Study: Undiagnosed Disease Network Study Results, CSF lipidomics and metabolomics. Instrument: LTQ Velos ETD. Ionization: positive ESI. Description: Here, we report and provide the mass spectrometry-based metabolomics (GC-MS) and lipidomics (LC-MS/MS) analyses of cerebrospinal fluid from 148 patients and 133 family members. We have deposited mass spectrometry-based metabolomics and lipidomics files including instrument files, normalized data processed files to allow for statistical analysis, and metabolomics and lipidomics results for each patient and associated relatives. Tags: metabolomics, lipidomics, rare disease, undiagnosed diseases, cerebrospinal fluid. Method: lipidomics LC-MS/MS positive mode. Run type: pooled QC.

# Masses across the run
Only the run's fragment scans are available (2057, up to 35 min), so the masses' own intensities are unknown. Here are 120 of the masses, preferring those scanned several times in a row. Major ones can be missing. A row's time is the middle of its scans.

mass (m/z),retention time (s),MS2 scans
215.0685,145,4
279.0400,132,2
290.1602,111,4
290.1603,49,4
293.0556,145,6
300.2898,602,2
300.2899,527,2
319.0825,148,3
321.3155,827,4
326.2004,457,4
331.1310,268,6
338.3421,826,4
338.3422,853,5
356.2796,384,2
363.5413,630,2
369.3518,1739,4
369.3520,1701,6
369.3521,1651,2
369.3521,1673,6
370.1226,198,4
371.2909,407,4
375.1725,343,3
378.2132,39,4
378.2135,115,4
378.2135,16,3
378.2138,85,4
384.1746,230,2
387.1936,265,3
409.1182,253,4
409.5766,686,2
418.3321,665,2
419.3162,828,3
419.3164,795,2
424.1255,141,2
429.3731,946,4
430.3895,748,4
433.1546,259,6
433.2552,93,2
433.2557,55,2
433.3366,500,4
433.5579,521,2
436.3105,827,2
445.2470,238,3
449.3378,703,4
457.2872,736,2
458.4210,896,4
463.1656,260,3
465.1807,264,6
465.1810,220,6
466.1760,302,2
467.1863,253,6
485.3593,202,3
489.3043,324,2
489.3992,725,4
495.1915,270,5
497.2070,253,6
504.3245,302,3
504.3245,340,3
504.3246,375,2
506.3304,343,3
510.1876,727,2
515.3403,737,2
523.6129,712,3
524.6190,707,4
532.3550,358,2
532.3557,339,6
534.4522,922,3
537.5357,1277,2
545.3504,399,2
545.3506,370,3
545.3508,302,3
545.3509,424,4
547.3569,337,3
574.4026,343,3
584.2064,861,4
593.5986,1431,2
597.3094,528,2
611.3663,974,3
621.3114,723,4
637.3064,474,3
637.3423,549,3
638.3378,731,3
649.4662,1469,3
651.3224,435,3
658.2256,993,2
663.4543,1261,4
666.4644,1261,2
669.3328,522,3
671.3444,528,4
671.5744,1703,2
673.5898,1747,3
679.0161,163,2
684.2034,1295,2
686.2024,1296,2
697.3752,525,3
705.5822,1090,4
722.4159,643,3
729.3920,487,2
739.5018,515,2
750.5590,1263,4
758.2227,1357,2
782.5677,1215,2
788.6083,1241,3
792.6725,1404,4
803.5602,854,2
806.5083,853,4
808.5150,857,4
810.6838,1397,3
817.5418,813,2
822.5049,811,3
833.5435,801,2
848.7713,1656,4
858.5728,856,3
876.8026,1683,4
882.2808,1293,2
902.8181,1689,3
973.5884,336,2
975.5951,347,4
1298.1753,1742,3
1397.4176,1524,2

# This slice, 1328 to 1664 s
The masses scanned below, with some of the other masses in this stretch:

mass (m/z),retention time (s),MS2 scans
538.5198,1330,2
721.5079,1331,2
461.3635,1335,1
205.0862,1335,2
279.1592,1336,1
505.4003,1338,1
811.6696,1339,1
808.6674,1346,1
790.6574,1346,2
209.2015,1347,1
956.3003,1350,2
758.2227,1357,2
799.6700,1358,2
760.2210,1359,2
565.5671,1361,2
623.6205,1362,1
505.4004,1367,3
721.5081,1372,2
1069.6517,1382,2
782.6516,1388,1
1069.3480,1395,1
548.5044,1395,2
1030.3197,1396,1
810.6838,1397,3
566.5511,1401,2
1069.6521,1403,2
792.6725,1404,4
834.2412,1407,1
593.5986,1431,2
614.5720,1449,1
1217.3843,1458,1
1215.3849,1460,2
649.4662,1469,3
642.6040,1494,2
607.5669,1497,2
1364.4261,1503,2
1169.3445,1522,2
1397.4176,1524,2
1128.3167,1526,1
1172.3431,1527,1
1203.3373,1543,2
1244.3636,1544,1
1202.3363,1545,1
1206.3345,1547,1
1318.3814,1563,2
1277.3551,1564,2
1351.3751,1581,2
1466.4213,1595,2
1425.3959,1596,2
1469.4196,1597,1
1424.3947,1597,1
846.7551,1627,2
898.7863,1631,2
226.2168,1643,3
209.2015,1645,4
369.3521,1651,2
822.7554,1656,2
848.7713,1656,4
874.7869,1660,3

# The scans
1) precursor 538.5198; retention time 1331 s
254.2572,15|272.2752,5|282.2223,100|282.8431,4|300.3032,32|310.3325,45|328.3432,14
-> Best ion formula, uncertain: C34H68NO3+.

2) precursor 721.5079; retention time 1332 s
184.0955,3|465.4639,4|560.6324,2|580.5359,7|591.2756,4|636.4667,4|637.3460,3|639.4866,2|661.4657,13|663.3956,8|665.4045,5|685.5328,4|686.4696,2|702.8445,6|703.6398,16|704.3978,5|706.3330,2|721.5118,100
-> Precursor loses H2O + NH3 to 686.4696, HCl to 685.5328.

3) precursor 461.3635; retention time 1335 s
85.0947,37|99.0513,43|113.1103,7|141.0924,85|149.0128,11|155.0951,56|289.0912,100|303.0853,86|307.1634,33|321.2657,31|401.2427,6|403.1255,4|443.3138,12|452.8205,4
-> Composition C29H49O4+; not identified further. This scan alone may not settle the call. Much of the strong signal is not assigned to this ion.

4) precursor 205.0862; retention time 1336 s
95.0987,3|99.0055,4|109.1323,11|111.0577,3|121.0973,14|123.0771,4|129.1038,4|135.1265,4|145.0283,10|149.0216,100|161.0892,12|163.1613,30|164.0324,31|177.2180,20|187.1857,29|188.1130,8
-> Best ion formula, uncertain: C12H13O3+. This scan alone may not settle the call. Much of the strong signal is not assigned to this ion.

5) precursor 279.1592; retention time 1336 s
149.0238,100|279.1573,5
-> Likely formula C16H22O4 ([M+H]+, ion C16H23O4+).
Ranked candidates for C16H22O4 [M+H]+:
Dibutyl phthalate, CCCCOC(=O)c1ccccc1C(=O)OCCCC (30%)
Octyl hydrogen phthalate, CCCCCCCCOC(=O)c1ccccc1C(=O)O (7%)
Diisobutyl phthalate, CC(C)COC(=O)c1ccccc1C(=O)OCC(C)C (6%)
not listed (57%)

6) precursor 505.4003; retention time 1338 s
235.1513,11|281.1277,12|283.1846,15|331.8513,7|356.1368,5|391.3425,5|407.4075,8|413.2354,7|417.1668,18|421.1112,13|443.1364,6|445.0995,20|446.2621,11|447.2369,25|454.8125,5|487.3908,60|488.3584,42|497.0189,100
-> Precursor loses H2O to 487.3908. Best ion formula, uncertain: C30H53N2O4+. This scan alone may not settle the call.

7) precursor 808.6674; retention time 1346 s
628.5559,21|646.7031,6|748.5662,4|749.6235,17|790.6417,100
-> Best ion formula, uncertain: C48H90NO8+. This scan alone may not settle the call. Much of the strong signal is not assigned to this ion.

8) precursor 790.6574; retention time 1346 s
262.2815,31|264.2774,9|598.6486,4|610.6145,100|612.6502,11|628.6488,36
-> Tentatively the lipid HexCer 42:3;O2 (C48H89NO8, [M+H-H2O]+). This scan alone may not settle the call.

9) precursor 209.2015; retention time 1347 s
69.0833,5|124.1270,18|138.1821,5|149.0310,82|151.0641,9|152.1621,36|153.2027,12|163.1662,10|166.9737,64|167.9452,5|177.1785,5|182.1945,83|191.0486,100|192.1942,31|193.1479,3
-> Composition C13H25N2+; not identified further. This scan alone may not settle the call. Much of the strong signal is not assigned to this ion.

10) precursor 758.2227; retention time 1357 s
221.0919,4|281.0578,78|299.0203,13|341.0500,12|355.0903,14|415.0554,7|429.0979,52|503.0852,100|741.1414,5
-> Likely siloxane background ion. This scan alone may not settle the call.

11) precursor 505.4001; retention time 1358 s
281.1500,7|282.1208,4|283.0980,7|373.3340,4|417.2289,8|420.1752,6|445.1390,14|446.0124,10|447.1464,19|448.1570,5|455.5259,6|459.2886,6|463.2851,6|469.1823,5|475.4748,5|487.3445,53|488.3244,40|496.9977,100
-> Best ion formula, uncertain: C30H53N2O4+. This scan alone may not settle the call. Much of the strong signal is not assigned to this ion.

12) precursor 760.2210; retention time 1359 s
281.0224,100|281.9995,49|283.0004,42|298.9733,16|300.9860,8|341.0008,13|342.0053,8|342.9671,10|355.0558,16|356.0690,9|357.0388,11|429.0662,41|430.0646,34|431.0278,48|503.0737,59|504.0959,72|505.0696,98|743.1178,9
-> Likely siloxane background ion. This scan alone may not settle the call.

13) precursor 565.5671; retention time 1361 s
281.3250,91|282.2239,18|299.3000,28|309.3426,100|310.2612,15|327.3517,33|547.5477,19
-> Composition C36H73N2O2+; not identified further. This scan alone may not settle the call. Much of the strong signal is not assigned to this ion.

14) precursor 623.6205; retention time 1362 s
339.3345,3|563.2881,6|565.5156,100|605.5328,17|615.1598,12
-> Likely inorganic or metal-containing ion. This scan alone may not settle the call.

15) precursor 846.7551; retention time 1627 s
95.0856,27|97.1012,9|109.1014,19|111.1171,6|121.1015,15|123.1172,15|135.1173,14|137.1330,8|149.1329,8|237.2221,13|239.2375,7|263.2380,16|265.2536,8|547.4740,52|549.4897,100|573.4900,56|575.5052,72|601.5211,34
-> Lipid: TG 50:3 (C53H96O6, [M+NH4]+). Only the total of carbons and double bonds is known.

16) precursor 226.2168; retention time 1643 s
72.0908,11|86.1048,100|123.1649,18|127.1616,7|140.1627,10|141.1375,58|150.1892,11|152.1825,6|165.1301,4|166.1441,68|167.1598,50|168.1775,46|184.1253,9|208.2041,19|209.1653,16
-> Best ion formula, uncertain: C14H28NO+. This scan alone may not settle the call. Much of the strong signal is not assigned to this ion.

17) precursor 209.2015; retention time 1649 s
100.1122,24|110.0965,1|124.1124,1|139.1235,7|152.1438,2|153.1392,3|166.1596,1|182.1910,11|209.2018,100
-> Likely formula C13H24N2 ([M+H]+, ion C13H25N2+).

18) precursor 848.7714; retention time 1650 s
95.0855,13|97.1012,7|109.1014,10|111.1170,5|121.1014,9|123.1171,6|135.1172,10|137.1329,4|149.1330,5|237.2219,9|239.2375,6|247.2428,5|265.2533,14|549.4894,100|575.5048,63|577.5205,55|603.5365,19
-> Level 3: TG 50:2 | C53H98O6 | [M+NH4]+.

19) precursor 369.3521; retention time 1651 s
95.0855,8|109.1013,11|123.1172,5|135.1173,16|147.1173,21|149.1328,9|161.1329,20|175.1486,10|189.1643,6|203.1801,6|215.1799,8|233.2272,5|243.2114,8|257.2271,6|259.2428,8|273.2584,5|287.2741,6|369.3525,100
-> Composition C27H45+; not identified further.

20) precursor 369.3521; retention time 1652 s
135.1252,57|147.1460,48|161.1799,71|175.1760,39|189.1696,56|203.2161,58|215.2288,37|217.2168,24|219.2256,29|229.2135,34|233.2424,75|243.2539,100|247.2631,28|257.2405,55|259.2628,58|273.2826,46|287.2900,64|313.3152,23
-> Best ion formula, uncertain: C27H45+. This scan alone may not settle the call. Much of the strong signal is not assigned to this ion.

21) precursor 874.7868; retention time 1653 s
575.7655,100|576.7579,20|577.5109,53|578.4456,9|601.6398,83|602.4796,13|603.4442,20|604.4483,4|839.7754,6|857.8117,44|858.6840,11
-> Best ion formula, uncertain: C55H104NO6+.

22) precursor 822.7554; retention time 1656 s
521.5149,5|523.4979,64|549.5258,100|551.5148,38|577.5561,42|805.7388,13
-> Composition C51H100NO6+; not identified further.

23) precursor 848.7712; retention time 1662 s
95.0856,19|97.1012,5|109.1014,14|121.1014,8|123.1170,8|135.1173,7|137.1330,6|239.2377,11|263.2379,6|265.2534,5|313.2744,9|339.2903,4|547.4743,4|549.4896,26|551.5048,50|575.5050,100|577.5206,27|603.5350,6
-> Lipid: TG 50:2 (C53H98O6, [M+NH4]+).

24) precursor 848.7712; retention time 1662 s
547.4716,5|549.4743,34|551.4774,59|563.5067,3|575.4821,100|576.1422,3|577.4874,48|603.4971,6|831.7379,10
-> Composition C53H102NO6+; not identified further. This scan alone may not settle the call. Much of the strong signal is not assigned to this ion.

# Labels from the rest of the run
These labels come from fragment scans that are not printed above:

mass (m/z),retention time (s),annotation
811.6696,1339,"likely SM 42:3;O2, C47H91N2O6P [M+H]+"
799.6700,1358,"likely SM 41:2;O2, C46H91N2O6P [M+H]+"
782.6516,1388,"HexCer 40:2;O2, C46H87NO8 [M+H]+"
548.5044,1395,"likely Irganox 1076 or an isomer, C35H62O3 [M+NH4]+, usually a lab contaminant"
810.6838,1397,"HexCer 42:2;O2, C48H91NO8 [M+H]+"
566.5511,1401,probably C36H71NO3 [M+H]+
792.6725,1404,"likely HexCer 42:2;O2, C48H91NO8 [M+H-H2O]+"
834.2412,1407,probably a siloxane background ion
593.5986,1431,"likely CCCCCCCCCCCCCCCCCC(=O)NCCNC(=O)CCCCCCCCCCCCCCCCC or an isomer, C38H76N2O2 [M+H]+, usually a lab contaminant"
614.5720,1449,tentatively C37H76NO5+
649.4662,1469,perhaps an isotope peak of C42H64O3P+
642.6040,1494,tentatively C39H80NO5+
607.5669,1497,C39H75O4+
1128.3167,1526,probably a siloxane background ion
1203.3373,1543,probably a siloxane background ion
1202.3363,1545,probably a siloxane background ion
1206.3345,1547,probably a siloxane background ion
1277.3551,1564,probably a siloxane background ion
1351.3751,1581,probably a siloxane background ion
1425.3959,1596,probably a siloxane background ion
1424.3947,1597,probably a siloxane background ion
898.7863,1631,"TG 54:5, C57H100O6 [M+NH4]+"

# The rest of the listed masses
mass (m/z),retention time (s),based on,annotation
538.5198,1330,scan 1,tentatively C34H68NO3+
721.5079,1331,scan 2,unassigned
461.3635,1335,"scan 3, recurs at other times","probably C29H49O4+ (the spectrum may be mixed) (perhaps background, or a peak's tail)"
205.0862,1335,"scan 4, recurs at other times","tentatively C12H13O3+ (the spectrum may be mixed) (perhaps background, or a peak's tail)"
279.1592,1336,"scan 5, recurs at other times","probably C16H22O4 [M+H]+ (perhaps background, or a peak's tail)"
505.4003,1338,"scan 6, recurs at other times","tentatively C30H53N2O4+ (perhaps background, or a peak's tail)"
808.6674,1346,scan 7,tentatively C48H90NO8+ (the spectrum may be mixed)
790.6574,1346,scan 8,"tentatively HexCer 42:3;O2, C48H89NO8 [M+H-H2O]+"
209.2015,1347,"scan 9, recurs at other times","probably C13H25N2+ (the spectrum may be mixed) (perhaps background, or a peak's tail)"
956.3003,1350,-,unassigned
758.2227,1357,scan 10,probably a siloxane background ion
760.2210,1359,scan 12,probably a siloxane background ion
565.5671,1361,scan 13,probably C36H73N2O2+ (the spectrum may be mixed)
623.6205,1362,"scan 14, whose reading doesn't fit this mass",unassigned
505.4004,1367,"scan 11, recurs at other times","tentatively C30H53N2O4+ (the spectrum may be mixed) (perhaps background, or a peak's tail)"
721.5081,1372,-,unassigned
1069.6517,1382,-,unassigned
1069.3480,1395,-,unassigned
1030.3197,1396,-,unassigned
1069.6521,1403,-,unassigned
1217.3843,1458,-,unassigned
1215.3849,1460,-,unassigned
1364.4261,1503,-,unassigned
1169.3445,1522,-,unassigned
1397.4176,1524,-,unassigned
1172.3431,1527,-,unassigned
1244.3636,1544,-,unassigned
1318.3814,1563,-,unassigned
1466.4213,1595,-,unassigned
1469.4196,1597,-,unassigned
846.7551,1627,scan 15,"TG 50:3, C53H96O6 [M+NH4]+"
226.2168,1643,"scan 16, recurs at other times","tentatively C14H28NO+ (the spectrum may be mixed) (perhaps background, or a peak's tail)"
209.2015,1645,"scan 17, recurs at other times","probably C13H24N2 [M+H]+ (perhaps background, or a peak's tail)"
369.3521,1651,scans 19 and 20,C27H45+
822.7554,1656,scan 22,C51H100NO6+
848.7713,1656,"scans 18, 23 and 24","TG 50:2, C53H98O6 [M+NH4]+"
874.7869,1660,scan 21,tentatively C55H104NO6+